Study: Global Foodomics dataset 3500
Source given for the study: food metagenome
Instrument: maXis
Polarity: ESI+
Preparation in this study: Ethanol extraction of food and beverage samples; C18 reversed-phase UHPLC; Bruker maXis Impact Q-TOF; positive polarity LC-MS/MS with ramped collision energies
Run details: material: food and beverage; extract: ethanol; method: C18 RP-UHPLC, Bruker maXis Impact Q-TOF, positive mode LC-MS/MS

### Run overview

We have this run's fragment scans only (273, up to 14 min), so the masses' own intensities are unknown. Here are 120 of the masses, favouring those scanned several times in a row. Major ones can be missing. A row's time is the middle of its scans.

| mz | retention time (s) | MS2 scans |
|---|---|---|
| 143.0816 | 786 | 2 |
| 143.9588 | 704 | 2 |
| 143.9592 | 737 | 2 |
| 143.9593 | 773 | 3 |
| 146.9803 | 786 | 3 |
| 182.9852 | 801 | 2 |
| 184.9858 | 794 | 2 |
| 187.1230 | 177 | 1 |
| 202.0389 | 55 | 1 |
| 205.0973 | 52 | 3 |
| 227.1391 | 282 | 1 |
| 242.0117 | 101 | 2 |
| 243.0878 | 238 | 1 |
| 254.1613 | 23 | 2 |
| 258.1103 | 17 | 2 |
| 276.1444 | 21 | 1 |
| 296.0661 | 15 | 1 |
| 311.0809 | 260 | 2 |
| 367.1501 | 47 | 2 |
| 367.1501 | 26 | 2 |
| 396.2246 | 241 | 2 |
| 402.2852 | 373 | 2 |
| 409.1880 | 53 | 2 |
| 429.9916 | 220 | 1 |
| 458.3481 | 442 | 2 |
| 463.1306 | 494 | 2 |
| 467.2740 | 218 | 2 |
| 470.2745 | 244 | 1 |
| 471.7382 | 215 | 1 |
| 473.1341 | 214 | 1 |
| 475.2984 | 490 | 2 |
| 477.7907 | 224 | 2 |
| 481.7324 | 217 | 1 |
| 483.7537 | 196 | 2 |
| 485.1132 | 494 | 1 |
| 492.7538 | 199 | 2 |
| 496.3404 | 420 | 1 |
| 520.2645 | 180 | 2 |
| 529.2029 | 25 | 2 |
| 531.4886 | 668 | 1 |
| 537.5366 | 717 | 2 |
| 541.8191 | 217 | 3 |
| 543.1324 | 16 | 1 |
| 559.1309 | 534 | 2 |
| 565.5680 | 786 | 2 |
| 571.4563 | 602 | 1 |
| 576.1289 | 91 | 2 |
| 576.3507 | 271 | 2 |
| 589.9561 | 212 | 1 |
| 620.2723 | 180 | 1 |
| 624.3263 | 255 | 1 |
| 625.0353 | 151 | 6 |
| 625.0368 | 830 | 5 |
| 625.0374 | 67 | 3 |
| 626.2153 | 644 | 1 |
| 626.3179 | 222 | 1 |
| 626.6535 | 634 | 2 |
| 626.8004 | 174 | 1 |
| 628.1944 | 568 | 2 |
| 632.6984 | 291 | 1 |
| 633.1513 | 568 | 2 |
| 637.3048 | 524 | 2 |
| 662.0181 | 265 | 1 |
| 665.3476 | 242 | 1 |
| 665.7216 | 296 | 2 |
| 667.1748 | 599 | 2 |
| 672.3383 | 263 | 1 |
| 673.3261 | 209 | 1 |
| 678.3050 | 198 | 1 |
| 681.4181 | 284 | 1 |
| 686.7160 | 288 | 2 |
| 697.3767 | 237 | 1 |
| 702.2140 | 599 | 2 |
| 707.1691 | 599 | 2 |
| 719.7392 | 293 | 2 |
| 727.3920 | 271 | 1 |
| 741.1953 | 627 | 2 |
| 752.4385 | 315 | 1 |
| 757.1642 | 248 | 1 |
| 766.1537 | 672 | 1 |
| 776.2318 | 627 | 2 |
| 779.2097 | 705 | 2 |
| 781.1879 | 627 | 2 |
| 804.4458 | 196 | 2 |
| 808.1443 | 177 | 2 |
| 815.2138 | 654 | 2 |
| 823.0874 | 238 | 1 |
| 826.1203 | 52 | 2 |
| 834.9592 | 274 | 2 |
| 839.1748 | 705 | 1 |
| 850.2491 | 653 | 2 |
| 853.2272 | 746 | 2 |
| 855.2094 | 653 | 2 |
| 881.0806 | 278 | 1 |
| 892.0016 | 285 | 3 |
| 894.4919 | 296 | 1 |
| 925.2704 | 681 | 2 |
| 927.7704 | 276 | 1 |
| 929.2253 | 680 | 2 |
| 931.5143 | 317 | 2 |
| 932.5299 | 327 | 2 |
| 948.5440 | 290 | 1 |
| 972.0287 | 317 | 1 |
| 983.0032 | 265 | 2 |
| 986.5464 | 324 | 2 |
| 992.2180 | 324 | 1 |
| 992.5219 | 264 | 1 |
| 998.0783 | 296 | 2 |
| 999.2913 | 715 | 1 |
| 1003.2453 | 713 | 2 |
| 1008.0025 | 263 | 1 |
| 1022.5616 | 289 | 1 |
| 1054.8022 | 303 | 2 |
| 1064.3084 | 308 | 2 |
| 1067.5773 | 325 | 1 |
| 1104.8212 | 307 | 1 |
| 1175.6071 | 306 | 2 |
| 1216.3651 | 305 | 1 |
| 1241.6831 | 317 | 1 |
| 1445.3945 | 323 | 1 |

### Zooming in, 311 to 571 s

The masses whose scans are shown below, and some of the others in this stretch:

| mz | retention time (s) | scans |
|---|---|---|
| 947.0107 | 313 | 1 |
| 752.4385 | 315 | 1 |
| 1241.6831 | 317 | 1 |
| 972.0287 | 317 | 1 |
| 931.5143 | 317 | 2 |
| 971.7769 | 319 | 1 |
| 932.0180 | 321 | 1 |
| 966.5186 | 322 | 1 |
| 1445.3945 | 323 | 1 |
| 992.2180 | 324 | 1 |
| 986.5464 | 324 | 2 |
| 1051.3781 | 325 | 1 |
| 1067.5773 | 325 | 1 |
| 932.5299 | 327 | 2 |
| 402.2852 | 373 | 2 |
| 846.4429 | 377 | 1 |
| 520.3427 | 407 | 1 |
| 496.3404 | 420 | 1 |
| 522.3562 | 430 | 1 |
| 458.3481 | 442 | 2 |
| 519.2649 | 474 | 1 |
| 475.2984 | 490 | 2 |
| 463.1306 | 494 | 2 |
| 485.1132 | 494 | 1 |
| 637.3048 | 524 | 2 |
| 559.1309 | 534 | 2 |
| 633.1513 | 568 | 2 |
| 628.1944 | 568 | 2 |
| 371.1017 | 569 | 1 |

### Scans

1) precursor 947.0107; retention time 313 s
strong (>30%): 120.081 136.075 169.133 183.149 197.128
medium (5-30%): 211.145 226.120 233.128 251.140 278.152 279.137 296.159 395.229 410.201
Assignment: Low-mass fragments fit 169.133 C9H17N2O+, 120.081 C8H10N+.

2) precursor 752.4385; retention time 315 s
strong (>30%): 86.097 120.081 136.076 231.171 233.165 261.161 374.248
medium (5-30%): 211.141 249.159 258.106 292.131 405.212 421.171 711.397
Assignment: Low-mass fragments fit 136.076 C8H10NO+, 120.081 C8H10N+, 86.097 C5H12N+.

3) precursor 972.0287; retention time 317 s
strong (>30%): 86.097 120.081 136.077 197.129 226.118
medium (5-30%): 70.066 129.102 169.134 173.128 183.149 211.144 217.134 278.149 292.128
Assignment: Low-mass fragments fit 173.128 C8H17N2O2+, 129.102 C6H13N2O+, 120.081 C8H10N+, 86.097 C5H12N+.

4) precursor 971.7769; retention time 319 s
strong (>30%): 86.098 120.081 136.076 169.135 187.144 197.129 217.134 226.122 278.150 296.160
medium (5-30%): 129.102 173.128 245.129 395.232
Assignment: Low-mass fragments fit 136.076 C8H10NO+, 129.102 C6H13N2O+, 120.081 C8H10N+.

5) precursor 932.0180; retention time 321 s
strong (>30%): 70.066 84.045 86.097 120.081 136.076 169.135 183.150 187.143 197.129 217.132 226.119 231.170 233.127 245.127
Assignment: Low-mass fragments fit 136.076 C8H10NO+, 120.081 C8H10N+, 86.097 C5H12N+.

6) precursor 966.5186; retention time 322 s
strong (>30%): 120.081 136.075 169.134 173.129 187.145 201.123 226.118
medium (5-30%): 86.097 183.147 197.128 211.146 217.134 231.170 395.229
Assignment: Low-mass fragments fit 169.134 C9H17N2O+, 120.081 C8H10N+.

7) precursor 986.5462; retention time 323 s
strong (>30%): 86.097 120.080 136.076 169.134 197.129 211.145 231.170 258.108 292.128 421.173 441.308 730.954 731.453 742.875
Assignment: Low-mass fragments fit 169.134 C9H17N2O+, 136.076 C8H10NO+, 120.080 C8H10N+, 86.097 C5H12N+.

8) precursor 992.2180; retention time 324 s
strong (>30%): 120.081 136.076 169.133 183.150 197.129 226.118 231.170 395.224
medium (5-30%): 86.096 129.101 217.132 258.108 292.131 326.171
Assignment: Low-mass fragments fit 169.133 C9H17N2O+, 136.076 C8H10NO+, 120.081 C8H10N+, 86.096 C5H12N+.

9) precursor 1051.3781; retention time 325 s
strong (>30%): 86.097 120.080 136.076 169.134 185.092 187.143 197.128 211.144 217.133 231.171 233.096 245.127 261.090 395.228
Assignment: Low-mass fragments fit 169.134 C9H17N2O+, 136.076 C8H10NO+, 120.080 C8H10N+.

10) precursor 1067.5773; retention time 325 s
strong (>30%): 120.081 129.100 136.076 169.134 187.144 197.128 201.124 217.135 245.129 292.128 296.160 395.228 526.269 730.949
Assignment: Tentatively CCC(C)C(NC(=O)C(CCC(N)=O)NC(=O)C1CCCN1C(=O)C(Cc1ccccc1)NC(=O)C(CO)NC(=O)C(CC(C)C)NC(=O)C(CO)NC(=O)C(CC(C)C)NC(=O)C(N)Cc1ccc(O)cc1)C(=O)O or a related isomer (C52H78N10O14, [M+H]+). (p = 0.52).
Assigned peaks: 120.081: C8H10N+; 136.076: C8H10NO+; 169.134: C9H17N2O+; 187.144: C9H19N2O2+; 197.128: C10H17N2O2+; 201.124: C9H17N2O3+; 245.129: C14H17N2O2+; 296.160: C14H22N3O4+

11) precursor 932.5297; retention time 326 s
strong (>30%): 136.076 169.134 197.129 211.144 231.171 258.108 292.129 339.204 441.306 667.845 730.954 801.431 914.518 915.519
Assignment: Neutral losses: H2O to 914.518. Low-mass fragments fit 169.134 C9H17N2O+, 136.076 C8H10NO+.

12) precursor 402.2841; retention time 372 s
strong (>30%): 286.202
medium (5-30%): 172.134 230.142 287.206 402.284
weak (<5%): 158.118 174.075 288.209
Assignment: Tentatively butyl 3-[bis(3-butoxy-3-oxopropyl)amino]propanoate, CCCCOC(=O)CCN(CCC(=O)OCCCC)CCC(=O)OCCCC (C21H39NO6, [M+H]+). (p = 0.54).
Structure candidates for C21H39NO6 [M+H]+, most likely first: butyl 3-[bis(3-butoxy-3-oxopropyl)amino]propanoate, CCCCOC(=O)CCN(CCC(=O)OCCCC)CCC(=O)OCCCC (0.54); CC(C)COC(=O)CCN(CCC(=O)OCC(C)C)CCC(=O)OCC(C)C (0.09); none of these (0.37)
Assigned peaks: 172.134: C9H18NO2+; 286.202: C15H28NO4+; 402.284: precursor

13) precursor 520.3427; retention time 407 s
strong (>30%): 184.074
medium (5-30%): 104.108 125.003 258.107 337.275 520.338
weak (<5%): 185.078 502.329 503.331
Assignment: C26H51NO7P+; most likely C26H50NO7P as [M+H]+. No structure assigned. (p = 0.98). Class: Glycerophospholipids.
Assigned peaks: 184.074: C5H15NO4P+; 337.275: C21H37O3+; 502.329: C26H49NO6P+; 520.338: precursor

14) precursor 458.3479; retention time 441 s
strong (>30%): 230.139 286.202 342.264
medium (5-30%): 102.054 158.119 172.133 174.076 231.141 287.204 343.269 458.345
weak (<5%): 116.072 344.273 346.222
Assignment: Formula candidates: C25H48NO6+, score 0.66. Assuming C25H48NO6+: fragment formulas: 342.264 C19H36NO4+, 286.202 C15H28NO4+, 230.139 C11H20NO4+, 174.076 C7H12NO4+, 172.133 C9H18NO2+, 102.054 C4H8NO2+.

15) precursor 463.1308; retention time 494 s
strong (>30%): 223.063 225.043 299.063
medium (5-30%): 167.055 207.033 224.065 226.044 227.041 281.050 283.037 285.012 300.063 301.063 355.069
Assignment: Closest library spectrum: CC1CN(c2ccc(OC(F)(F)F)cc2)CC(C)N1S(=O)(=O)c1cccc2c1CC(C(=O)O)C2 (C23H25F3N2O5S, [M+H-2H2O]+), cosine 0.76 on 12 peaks; too weak to name it.

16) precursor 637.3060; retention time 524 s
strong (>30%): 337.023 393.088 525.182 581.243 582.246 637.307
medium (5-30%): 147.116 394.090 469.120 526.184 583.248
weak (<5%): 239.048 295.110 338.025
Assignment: Ion formula probably C33H51O8P2+. (p = 0.58).
Structure candidates for C33H50O8P2 [M+H]+, most likely first: CC(C)(C)c1ccc(OP2(=O)OCC3(CO2)COP(=O)(Oc2ccc(C(C)(C)C)cc2C(C)(C)C)OC3)c(C(C)(C)C)c1 (0.47); none of these (0.53)
Assigned peaks: 147.116: C11H15+; 337.023: C11H15O8P2+; 581.243: C29H43O8P2+; 637.307: precursor

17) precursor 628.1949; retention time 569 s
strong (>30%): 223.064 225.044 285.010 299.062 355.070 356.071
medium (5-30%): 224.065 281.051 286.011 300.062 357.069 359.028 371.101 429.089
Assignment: Likely siloxane background ion. (p = 0.95)

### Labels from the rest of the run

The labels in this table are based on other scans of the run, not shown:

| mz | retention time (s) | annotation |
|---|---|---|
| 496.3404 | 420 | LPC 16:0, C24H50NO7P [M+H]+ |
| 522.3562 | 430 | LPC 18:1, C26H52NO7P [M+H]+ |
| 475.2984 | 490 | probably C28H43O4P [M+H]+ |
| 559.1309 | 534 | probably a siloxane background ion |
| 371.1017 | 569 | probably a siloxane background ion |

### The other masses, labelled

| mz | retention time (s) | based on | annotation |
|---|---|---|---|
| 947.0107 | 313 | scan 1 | unassigned |
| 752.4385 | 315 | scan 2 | unassigned |
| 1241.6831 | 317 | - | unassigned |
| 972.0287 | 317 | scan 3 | unassigned |
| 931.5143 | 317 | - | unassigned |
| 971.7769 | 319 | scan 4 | unassigned |
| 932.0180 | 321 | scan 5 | unassigned |
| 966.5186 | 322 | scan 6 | unassigned |
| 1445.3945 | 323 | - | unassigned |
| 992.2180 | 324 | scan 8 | unassigned |
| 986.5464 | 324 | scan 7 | unassigned |
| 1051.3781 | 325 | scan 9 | unassigned |
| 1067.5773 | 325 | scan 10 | tentatively CCC(C)C(NC(=O)C(CCC(N)=O)NC(=O)C1CCCN1C(=O)C(Cc1ccccc1)NC(=O)C(CO)NC(=O)C(CC(C)C)NC(=O)C(CO)NC(=O)C(CC(C)C)NC(=O)C(N)Cc1ccc(O)cc1)C(=O)O or an isomer, C52H78N10O14 [M+H]+ |
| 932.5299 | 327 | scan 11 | unassigned |
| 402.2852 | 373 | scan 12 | tentatively butyl 3-[bis(3-butoxy-3-oxopropyl)amino]propanoate, C21H39NO6 [M+H]+, usually a lab contaminant |
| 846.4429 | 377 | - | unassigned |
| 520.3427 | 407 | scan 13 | probably C26H50NO7P [M+H]+ |
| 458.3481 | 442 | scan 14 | unassigned |
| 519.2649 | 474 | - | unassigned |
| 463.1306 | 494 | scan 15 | unassigned |
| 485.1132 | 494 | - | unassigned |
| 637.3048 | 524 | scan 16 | tentatively C33H51O8P2+ |
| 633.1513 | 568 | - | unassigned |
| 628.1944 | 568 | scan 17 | probably a siloxane background ion |